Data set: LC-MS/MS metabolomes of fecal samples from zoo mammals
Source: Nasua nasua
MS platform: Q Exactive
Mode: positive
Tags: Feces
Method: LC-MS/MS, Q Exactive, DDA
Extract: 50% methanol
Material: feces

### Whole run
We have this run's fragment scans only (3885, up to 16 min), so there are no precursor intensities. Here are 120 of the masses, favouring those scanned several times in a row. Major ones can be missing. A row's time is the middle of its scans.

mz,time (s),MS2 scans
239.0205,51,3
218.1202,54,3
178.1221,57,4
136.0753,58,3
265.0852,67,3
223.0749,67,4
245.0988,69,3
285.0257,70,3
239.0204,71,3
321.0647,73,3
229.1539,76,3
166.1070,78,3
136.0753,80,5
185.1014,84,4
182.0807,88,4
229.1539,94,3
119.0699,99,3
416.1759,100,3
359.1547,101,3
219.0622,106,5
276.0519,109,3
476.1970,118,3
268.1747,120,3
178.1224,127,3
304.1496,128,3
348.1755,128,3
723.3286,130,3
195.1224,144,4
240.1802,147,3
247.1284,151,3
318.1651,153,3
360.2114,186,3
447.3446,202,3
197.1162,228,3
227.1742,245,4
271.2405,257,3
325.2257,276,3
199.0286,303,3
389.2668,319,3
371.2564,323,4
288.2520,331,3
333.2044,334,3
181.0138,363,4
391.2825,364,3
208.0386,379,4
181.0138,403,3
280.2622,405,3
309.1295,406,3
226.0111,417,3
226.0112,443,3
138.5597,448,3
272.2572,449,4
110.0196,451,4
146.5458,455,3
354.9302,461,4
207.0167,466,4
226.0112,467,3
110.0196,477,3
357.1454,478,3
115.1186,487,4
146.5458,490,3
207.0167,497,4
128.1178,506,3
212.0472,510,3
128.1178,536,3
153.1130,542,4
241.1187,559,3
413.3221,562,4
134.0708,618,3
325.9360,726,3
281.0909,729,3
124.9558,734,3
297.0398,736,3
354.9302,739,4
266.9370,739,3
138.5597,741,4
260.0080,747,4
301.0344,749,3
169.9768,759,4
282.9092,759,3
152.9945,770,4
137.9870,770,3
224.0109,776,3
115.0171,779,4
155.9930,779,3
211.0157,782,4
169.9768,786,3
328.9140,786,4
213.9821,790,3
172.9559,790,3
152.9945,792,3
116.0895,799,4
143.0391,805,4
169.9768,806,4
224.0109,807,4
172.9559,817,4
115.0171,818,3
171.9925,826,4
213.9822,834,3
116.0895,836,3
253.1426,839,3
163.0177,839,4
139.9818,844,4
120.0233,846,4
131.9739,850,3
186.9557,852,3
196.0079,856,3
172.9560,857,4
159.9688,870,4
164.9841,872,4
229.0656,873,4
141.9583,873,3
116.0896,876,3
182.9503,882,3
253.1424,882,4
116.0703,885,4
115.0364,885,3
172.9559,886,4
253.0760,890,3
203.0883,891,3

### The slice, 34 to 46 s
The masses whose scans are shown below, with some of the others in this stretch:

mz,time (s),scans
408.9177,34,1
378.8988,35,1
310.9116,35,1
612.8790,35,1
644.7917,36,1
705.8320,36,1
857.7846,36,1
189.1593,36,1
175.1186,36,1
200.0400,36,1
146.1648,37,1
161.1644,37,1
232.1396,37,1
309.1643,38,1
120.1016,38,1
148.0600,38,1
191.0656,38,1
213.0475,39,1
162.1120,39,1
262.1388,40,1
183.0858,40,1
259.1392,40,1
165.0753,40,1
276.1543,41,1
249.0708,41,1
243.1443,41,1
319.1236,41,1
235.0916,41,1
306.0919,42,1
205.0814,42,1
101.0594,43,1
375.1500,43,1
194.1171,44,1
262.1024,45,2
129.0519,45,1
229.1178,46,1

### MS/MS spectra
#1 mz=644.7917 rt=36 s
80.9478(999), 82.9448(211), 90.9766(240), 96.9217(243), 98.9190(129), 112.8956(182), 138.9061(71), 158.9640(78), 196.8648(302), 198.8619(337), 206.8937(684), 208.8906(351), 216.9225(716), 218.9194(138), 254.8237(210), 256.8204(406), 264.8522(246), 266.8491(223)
Likely inorganic or metal-containing ion. Estimated probability 0.80.

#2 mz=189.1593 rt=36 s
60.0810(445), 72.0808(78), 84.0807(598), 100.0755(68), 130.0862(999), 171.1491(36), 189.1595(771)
The ion is C9H21N2O2+. Estimated probability 1.00.
Peaks:
  189.1595: precursor
  130.0862: C6H12NO2+ (loss of C3H9N)
  100.0755: C5H10NO+ (loss of C4H11NO)
  84.0807: C5H10N+
  72.0808: C4H10N+
  60.0810: C3H10N+

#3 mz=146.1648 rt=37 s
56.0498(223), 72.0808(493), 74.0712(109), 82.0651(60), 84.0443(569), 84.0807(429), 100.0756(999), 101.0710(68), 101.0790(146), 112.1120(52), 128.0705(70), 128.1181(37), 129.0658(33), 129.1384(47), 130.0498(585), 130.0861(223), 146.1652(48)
The ion is C7H20N3+. This scan alone may not settle the call. Some main peaks are unassigned, so the spectrum may be mixed.

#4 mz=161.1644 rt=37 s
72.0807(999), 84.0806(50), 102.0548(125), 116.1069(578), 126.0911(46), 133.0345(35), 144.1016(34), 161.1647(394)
[M+H]+ of C8H20N2O; best candidate, uncertain: 2-[2-(dimethylamino)ethoxy]-N,N-dimethylethanamine, CN(C)CCOCCN(C)C. Estimated probability 0.65.
Peaks:
  161.1647: precursor
  116.1069: C6H14NO+ (loss of C2H7N)
  84.0806: C5H10N+
  72.0807: C4H10N+ (loss of C4H11NO)
Chance of each structure for C8H20N2O [M+H]+:
  2-[2-(dimethylamino)ethoxy]-N,N-dimethylethanamine, CN(C)CCOCCN(C)C 65%
  none of these 35%

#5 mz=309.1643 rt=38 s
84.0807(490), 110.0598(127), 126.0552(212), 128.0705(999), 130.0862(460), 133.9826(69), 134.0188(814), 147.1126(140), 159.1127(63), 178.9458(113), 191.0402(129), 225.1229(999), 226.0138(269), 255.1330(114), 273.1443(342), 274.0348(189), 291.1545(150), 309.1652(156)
[M+H]+ of C12H24N2O7; best candidate, uncertain: fructosyl-lysine, NC(CCCCNCC(=O)C(O)C(O)C(O)CO)C(=O)O. Estimated probability 0.65. Class: Carboxylic acids and derivatives.
Peaks:
  309.1652: precursor
  291.1545: C12H23N2O6+ (loss of H2O)
  273.1443: C12H21N2O5+ (loss of 2 H2O)
  255.1330: C12H19N2O4+ (loss of 3 H2O)
  225.1229: C11H17N2O3+
  159.1127: C7H15N2O2+
  147.1126: C6H15N2O2+
  130.0862: C6H12NO2+
  128.0705: C6H10NO2+
  126.0552: C6H8NO2+
  110.0598: C6H8NO+
  84.0807: C5H10N+
Chance of each structure for C12H24N2O7 [M+H]+:
  fructosyl-lysine, NC(CCCCNCC(=O)C(O)C(O)C(O)CO)C(=O)O 65%
  none of these 35%

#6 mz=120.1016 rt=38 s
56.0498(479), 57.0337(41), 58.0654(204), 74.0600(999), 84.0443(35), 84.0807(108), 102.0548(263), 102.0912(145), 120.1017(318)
Likely formula C5H13NO2 ([M+H]+, ion C5H14NO2+). Estimated probability 0.98.
Peaks:
  120.1017: precursor
  102.0912: C5H12NO+ (loss of H2O)
  84.0807: C5H10N+ (loss of 2 H2O)
  74.0600: C3H8NO+ (loss of C2H6O)
  58.0654: C3H8N+ (loss of C2H6O2)
  57.0337: C3H5O+
  56.0498: C3H6N+
Chance of each structure for C5H13NO2 [M+H]+:
  2-(ethylamino)propane-1,1-diol, CCNC(C)C(O)O 35%
  none of these 65%

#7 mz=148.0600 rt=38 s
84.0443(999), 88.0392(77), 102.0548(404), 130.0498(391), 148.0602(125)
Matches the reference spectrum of glutamic acid. Formula C5H9NO4, ion [M+H]+, structure NC(CCC(=O)O)C(=O)O.
Peaks:
  148.0602: precursor
  130.0498: C5H8NO3+ (loss of H2O)
  102.0548: C4H8NO2+ (loss of CH2O2)
  84.0443: C4H6NO+ (loss of CH2O2 + H2O)

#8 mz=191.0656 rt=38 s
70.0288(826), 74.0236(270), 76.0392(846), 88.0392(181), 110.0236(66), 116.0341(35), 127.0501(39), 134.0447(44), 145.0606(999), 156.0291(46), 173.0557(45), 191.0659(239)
The ion is C6H11N2O5+. Estimated probability 1.00. Class: Carboxylic acids and derivatives.
Peaks:
  191.0659: precursor
  173.0557: C6H9N2O4+ (loss of H2O)
  156.0291: C6H6NO4+ (loss of H2O + NH3)
  145.0606: C5H9N2O3+ (loss of CH2O2)
  134.0447: C4H8NO4+ (loss of C2H3NO)
  110.0236: C5H4NO2+
  88.0392: C3H6NO2+
  76.0392: C2H6NO2+
  74.0236: C2H4NO2+
  70.0288: C3H4NO+

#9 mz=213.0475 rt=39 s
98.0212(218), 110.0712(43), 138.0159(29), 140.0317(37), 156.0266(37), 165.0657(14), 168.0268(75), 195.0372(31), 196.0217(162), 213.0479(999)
Likely formula C6H10N2O5 ([M+Na]+, ion C6H10N2NaO5+). Estimated probability 0.99.
Peaks:
  213.0479: precursor
  196.0217: C6H7NNaO5+ (loss of NH3)
  195.0372: C6H8N2NaO4+ (loss of H2O)
  168.0268: C5H7NNaO4+ (loss of CH3NO)
  156.0266: C4H7NNaO4+ (loss of C2H3NO)
  140.0317: C4H7NNaO3+ (loss of C2H3NO2)
  138.0159: C4H5NNaO3+ (loss of C2H5NO2)
  98.0212: C2H5NNaO2+
Chance of each structure for C6H10N2O5 [M+Na]+:
  H-ASP(GLY-OH)-OH, NC(CC(=O)NCC(=O)O)C(=O)O 47%
  NC(CC(=O)O)C(=O)NCC(=O)O 4%
  none of these 49%

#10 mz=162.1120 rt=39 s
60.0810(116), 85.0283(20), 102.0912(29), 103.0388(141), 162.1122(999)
The ion is C7H16NO3+. Estimated probability 1.00.
Peaks:
  162.1122: precursor
  103.0388: C4H7O3+ (loss of C3H9N)
  102.0912: C5H12NO+ (loss of C2H4O2)
  85.0283: C4H5O2+
  60.0810: C3H10N+

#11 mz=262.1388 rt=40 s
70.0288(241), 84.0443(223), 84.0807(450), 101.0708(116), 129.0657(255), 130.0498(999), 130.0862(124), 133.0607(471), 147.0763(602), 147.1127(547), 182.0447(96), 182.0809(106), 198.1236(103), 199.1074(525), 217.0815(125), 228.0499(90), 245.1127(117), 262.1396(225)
Likely formula C10H19N3O5 ([M+H]+, ion C10H20N3O5+). Estimated probability 0.95.
Peaks:
  262.1396: precursor
  245.1127: C10H17N2O5+ (loss of NH3)
  217.0815: C8H13N2O5+ (loss of C2H7N)
  199.1074: C9H15N2O3+ (loss of CH5NO2)
  198.1236: C9H16N3O2+ (loss of CH2O2 + H2O)
  182.0809: C9H12NO3+
  147.1127: C6H15N2O2+
  147.0763: C5H11N2O3+
  133.0607: C4H9N2O3+
  130.0862: C6H12NO2+
  130.0498: C5H8NO3+
  129.0657: C5H9N2O2+
  101.0708: C4H9N2O+
  84.0807: C5H10N+
  84.0443: C4H6NO+
  70.0288: C3H4NO+

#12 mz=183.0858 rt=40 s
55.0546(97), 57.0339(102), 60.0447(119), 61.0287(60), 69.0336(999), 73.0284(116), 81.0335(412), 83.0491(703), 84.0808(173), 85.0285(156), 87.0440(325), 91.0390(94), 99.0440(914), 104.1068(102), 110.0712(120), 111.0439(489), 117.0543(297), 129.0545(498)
Precursor loses 3 H2O to 129.0545. Low-mass fragments fit 117.0543 C5H9O3+, 110.0712 C5H8N3+, 104.1068 C5H14NO+, 91.0390 C3H7O3+, 84.0808 C5H10N+, 81.0335 C5H5O+, 69.0336 C4H5O+, 61.0287 C2H5O2+, 60.0447 C2H6NO+, 57.0339 C3H5O+, 55.0546 C4H7+.

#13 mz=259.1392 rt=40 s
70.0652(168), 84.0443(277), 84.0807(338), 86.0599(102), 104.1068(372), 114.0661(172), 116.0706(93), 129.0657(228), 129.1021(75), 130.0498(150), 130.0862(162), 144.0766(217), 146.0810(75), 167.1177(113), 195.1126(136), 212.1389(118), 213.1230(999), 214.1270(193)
Likely formula C10H18N4O4 ([M+H]+, ion C10H19N4O4+). Estimated probability 0.77.
Peaks:
  167.1177: C9H15N2O+ (loss of CH4N2O3)
  146.0810: C6H12NO3+
  144.0766: C5H10N3O2+
  130.0862: C6H12NO2+
  130.0498: C5H8NO3+
  129.1021: C6H13N2O+
  129.0657: C5H9N2O2+
  116.0706: C5H10NO2+
  114.0661: C4H8N3O+
  104.1068: C5H14NO+
  86.0599: C4H8NO+
  84.0807: C5H10N+
  84.0443: C4H6NO+
  70.0652: C4H8N+

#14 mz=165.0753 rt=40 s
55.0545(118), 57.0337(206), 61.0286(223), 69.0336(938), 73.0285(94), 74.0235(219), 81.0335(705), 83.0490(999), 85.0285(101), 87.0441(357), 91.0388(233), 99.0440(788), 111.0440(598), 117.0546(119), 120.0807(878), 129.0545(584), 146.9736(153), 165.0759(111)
Precursor loses 2 H2O to 129.0545, 3 H2O to 111.0440. Low-mass fragments fit 117.0546 C5H9O3+, 99.0440 C5H7O2+, 91.0388 C3H7O3+, 87.0441 C4H7O2+, 73.0285 C3H5O2+, 61.0286 C2H5O2+, 57.0337 C3H5O+, 55.0545 C4H7+.

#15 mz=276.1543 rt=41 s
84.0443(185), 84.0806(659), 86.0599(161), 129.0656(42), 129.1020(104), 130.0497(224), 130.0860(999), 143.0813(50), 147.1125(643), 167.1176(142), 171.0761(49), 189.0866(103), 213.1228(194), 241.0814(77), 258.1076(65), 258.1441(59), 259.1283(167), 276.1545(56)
Likely formula C11H21N3O5 ([M+H]+, ion C11H22N3O5+). Estimated probability 0.96.
Peaks:
  276.1545: precursor
  259.1283: C11H19N2O5+ (loss of NH3)
  258.1441: C11H20N3O4+ (loss of H2O)
  213.1228: C10H17N2O3+ (loss of CH5NO2)
  189.0866: C7H13N2O4+ (loss of C4H9NO)
  171.0761: C7H11N2O3+
  167.1176: C9H15N2O+
  147.1125: C6H15N2O2+
  143.0813: C6H11N2O2+
  130.0860: C6H12NO2+
  130.0497: C5H8NO3+
  129.1020: C6H13N2O+
  129.0656: C5H9N2O2+
  86.0599: C4H8NO+
  84.0806: C5H10N+
  84.0443: C4H6NO+
Chance of each structure for C11H21N3O5 [M+H]+:
  gamma-Glutamyllysine, NCCCCC(NC(=O)CCC(N)C(=O)O)C(=O)O 43%
  NC(CCCCNC(=O)CCC(N)C(=O)O)C(=O)O 36%
  none of these 21%

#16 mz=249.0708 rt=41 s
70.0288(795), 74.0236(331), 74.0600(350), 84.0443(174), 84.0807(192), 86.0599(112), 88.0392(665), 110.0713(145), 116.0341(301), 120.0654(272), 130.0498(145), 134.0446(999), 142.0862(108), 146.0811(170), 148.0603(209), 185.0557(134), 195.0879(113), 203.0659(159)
C8H12N2O7, [M+H]+: Aspartyl-Aspartate or an isomer (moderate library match). C(=O)(O)CC(N)C(=O)NC(CC(=O)O)C(=O)O.
Peaks:
  203.0659: C7H11N2O5+ (loss of CH2O2)
  185.0557: C7H9N2O4+ (loss of CH2O2 + H2O)
  134.0446: C4H8NO4+
  130.0498: C5H8NO3+
  120.0654: C4H10NO3+
  116.0341: C4H6NO3+
  88.0392: C3H6NO2+
  84.0807: C5H10N+
  74.0236: C2H4NO2+
  70.0288: C3H4NO+

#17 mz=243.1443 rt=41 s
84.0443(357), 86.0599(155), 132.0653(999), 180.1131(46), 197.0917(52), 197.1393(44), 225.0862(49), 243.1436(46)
Best ion formula, uncertain: C10H19N4O3+. Estimated probability 0.54.
Peaks:
  243.1436: precursor
  197.1393: C9H17N4O+ (loss of CH2O2)
  197.0917: C9H13N2O3+ (loss of CH6N2)
  180.1131: C9H14N3O+ (loss of CH5NO2)
  132.0653: C5H10NO3+
  86.0599: C4H8NO+
  84.0443: C4H6NO+

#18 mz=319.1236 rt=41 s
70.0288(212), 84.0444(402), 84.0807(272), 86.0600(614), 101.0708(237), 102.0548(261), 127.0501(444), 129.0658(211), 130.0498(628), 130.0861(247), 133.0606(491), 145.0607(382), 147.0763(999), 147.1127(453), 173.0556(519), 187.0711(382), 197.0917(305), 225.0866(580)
Likely formula C11H18N4O7 ([M+H]+, ion C11H19N4O7+). Estimated probability 0.99.
Peaks:
  225.0866: C10H13N2O4+ (loss of CH6N2O3)
  197.0917: C9H13N2O3+
  187.0711: C7H11N2O4+
  173.0556: C6H9N2O4+
  147.1127: C6H15N2O2+
  147.0763: C5H11N2O3+
  145.0607: C5H9N2O3+
  133.0606: C4H9N2O3+
  130.0861: C6H12NO2+
  130.0498: C5H8NO3+
  129.0658: C5H9N2O2+
  127.0501: C5H7N2O2+
  102.0548: C4H8NO2+
  101.0708: C4H9N2O+
  86.0600: C4H8NO+
  84.0807: C5H10N+
  84.0444: C4H6NO+
  70.0288: C3H4NO+

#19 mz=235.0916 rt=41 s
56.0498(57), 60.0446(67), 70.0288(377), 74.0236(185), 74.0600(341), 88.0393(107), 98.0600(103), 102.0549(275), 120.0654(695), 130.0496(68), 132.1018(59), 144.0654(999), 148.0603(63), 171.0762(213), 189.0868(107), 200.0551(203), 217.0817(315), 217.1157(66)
Tentatively beta-aspartyl-threonine, CC(O)C(NC(=O)CC(N)C(=O)O)C(=O)O or a related isomer (C8H14N2O6, [M+H]+). Estimated probability 0.51.
Peaks:
  217.0817: C8H13N2O5+ (loss of H2O)
  200.0551: C8H10NO5+ (loss of H2O + NH3)
  189.0868: C7H13N2O4+ (loss of CH2O2)
  171.0762: C7H11N2O3+ (loss of CH2O2 + H2O)
  148.0603: C5H10NO4+ (loss of C3H5NO2)
  144.0654: C6H10NO3+ (loss of C2H5NO3)
  132.1018: C6H14NO2+
  130.0496: C5H8NO3+
  120.0654: C4H10NO3+
  102.0549: C4H8NO2+
  98.0600: C5H8NO+
  88.0393: C3H6NO2+
  74.0600: C3H8NO+
  74.0236: C2H4NO2+
  70.0288: C3H4NO+
  60.0446: C2H6NO+
  56.0498: C3H6N+
Chance of each structure for C8H14N2O6 [M+H]+:
  beta-aspartyl-threonine, CC(O)C(NC(=O)CC(N)C(=O)O)C(=O)O 38%
  aspartylthreonine, CC(O)C(NC(=O)C(N)CC(=O)O)C(=O)O 9%
  none of these 53%

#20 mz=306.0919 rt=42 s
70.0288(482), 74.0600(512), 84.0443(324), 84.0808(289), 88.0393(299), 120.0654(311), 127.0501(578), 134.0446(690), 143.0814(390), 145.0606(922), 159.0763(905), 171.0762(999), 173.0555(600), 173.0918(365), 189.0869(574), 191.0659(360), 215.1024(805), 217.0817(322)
Likely formula C10H15N3O8 ([M+H]+, ion C10H16N3O8+). Estimated probability 0.99.
Peaks:
  217.0817: C8H13N2O5+ (loss of C2H3NO3)
  215.1024: C9H15N2O4+ (loss of CHNO4)
  191.0659: C6H11N2O5+
  189.0869: C7H13N2O4+
  173.0918: C7H13N2O3+
  173.0555: C6H9N2O4+
  171.0762: C7H11N2O3+
  159.0763: C6H11N2O3+
  145.0606: C5H9N2O3+
  143.0814: C6H11N2O2+
  134.0446: C4H8NO4+
  127.0501: C5H7N2O2+
  120.0654: C4H10NO3+
  88.0393: C3H6NO2+
  84.0808: C5H10N+
  84.0443: C4H6NO+
  74.0600: C3H8NO+
  70.0288: C3H4NO+
Chance of each structure for C10H15N3O8 [M+H]+:
  Asp-Gly-Asp, NC(CC(=O)O)C(=O)NCC(=O)NC(CC(=O)O)C(=O)O 7%
  Gly-Asp-Asp, NCC(=O)NC(CC(=O)O)C(=O)NC(CC(=O)O)C(=O)O 5%
  none of these 88%

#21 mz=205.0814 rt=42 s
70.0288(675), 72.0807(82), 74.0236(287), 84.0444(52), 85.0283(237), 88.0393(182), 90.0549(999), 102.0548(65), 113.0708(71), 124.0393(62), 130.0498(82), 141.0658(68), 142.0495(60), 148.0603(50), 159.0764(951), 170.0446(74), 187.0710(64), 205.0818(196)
The ion is C7H13N2O5+. Estimated probability 1.00.
Peaks:
  205.0818: precursor
  187.0710: C7H11N2O4+ (loss of H2O)
  170.0446: C7H8NO4+ (loss of H2O + NH3)
  159.0764: C6H11N2O3+ (loss of CH2O2)
  148.0603: C5H10NO4+ (loss of C2H3NO)
  142.0495: C6H8NO3+ (loss of CH5NO2)
  141.0658: C6H9N2O2+ (loss of CH2O2 + H2O)
  130.0498: C5H8NO3+ (loss of C2H5NO2)
  124.0393: C6H6NO2+
  113.0708: C5H9N2O+ (loss of C2H4O4)
  102.0548: C4H8NO2+
  90.0549: C3H8NO2+
  88.0393: C3H6NO2+
  85.0283: C4H5O2+
  84.0444: C4H6NO+
  74.0236: C2H4NO2+
  72.0807: C4H10N+
  70.0288: C3H4NO+

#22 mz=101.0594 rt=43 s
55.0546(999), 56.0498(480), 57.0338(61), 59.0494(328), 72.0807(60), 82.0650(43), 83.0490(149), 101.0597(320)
Likely formula C5H8O2 ([M+H]+, ion C5H9O2+). Estimated probability 0.98.
Peaks:
  101.0597: precursor
  83.0490: C5H7O+ (loss of H2O)
  59.0494: C3H7O+ (loss of C2H2O)
  57.0338: C3H5O+ (loss of C2H4O)
  55.0546: C4H7+ (loss of CH2O2)
Chance of each structure for C5H8O2 [M+H]+:
  5-valerolactone, O=C1CCCCO1 22%
  Gamma-Valerolactone, CC1CCC(=O)O1 5%
  none of these 73%

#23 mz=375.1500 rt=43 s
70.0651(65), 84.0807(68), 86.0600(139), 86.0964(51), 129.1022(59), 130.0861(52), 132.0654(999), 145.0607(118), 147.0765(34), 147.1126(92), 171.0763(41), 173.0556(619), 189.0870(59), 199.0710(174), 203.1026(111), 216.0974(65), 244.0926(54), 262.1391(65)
Likely formula C14H22N4O8 ([M+H]+, ion C14H23N4O8+). Estimated probability 0.99.
Peaks:
  262.1391: C10H20N3O5+
  244.0926: C9H14N3O5+
  216.0974: C8H14N3O4+
  203.1026: C8H15N2O4+
  199.0710: C8H11N2O4+
  189.0870: C7H13N2O4+
  173.0556: C6H9N2O4+
  171.0763: C7H11N2O3+
  147.1126: C6H15N2O2+
  145.0607: C5H9N2O3+
  132.0654: C5H10NO3+
  130.0861: C6H12NO2+
  129.1022: C6H13N2O+
  86.0964: C5H12N+
  86.0600: C4H8NO+
  84.0807: C5H10N+
  70.0651: C4H8N+

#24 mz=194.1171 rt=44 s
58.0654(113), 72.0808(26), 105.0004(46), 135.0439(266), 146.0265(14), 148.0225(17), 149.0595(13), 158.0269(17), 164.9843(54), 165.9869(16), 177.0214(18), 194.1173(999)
Likely formula C11H15NO2 ([M+H]+, ion C11H16NO2+). Estimated probability 0.96.
Peaks:
  194.1173: precursor
  149.0595: C9H9O2+ (loss of C2H7N)
  135.0439: C8H7O2+ (loss of C3H9N)
  72.0808: C4H10N+
  58.0654: C3H8N+
Chance of each structure for C11H15NO2 [M+H]+:
  1,3-Benzodioxolylbutanamine, CCC(N)Cc1ccc2c(c1)OCO2 10%
  none of these 90%

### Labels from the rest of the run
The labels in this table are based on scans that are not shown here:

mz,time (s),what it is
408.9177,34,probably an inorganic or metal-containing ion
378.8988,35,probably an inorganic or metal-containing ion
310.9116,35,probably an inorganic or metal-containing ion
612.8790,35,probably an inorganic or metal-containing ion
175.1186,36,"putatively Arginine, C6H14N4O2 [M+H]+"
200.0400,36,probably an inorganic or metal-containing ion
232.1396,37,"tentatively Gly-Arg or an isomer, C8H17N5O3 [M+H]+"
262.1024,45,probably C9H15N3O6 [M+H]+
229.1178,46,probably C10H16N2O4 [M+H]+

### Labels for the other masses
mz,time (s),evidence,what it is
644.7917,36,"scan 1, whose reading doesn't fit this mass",unlabelled
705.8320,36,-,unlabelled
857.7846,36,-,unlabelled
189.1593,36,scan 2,C9H21N2O2+
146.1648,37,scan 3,probably C7H20N3+ (the spectrum may be mixed)
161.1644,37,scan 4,"tentatively 2-[2-(dimethylamino)ethoxy]-N,N-dimethylethanamine, C8H20N2O [M+H]+, usually a lab contaminant"
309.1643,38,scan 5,"tentatively fructosyl-lysine, C12H24N2O7 [M+H]+"
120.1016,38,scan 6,probably C5H13NO2 [M+H]+
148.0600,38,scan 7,"putatively glutamic acid, C5H9NO4 [M+H]+"
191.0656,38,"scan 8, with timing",probably [M+H]+ of the molecule that gives 213.0475 (C6H10N2O5)
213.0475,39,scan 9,probably C6H10N2O5 [M+Na]+
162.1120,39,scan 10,C7H16NO3+
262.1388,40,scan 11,probably C10H19N3O5 [M+H]+
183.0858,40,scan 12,unlabelled
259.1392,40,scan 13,probably C10H18N4O4 [M+H]+
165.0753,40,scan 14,unlabelled
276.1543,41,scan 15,probably C11H21N3O5 [M+H]+
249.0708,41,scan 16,"tentatively Aspartyl-Aspartate or an isomer, C8H12N2O7 [M+H]+"
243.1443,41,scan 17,tentatively C10H19N4O3+
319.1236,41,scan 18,probably C11H18N4O7 [M+H]+
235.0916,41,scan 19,"tentatively beta-aspartyl-threonine or an isomer, C8H14N2O6 [M+H]+"
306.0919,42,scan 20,probably C10H15N3O8 [M+H]+
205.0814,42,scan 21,C7H13N2O5+
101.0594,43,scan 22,probably C5H8O2 [M+H]+
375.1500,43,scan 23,probably C14H22N4O8 [M+H]+
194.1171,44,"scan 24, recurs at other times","probably C11H15NO2 [M+H]+ (perhaps background, or a peak's tail)"
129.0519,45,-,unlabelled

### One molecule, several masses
- At 39 s, 2 masses probably come from one molecule, C6H10N2O5: 213.0475 [M+Na]+ and 191.0656 [M+H]+.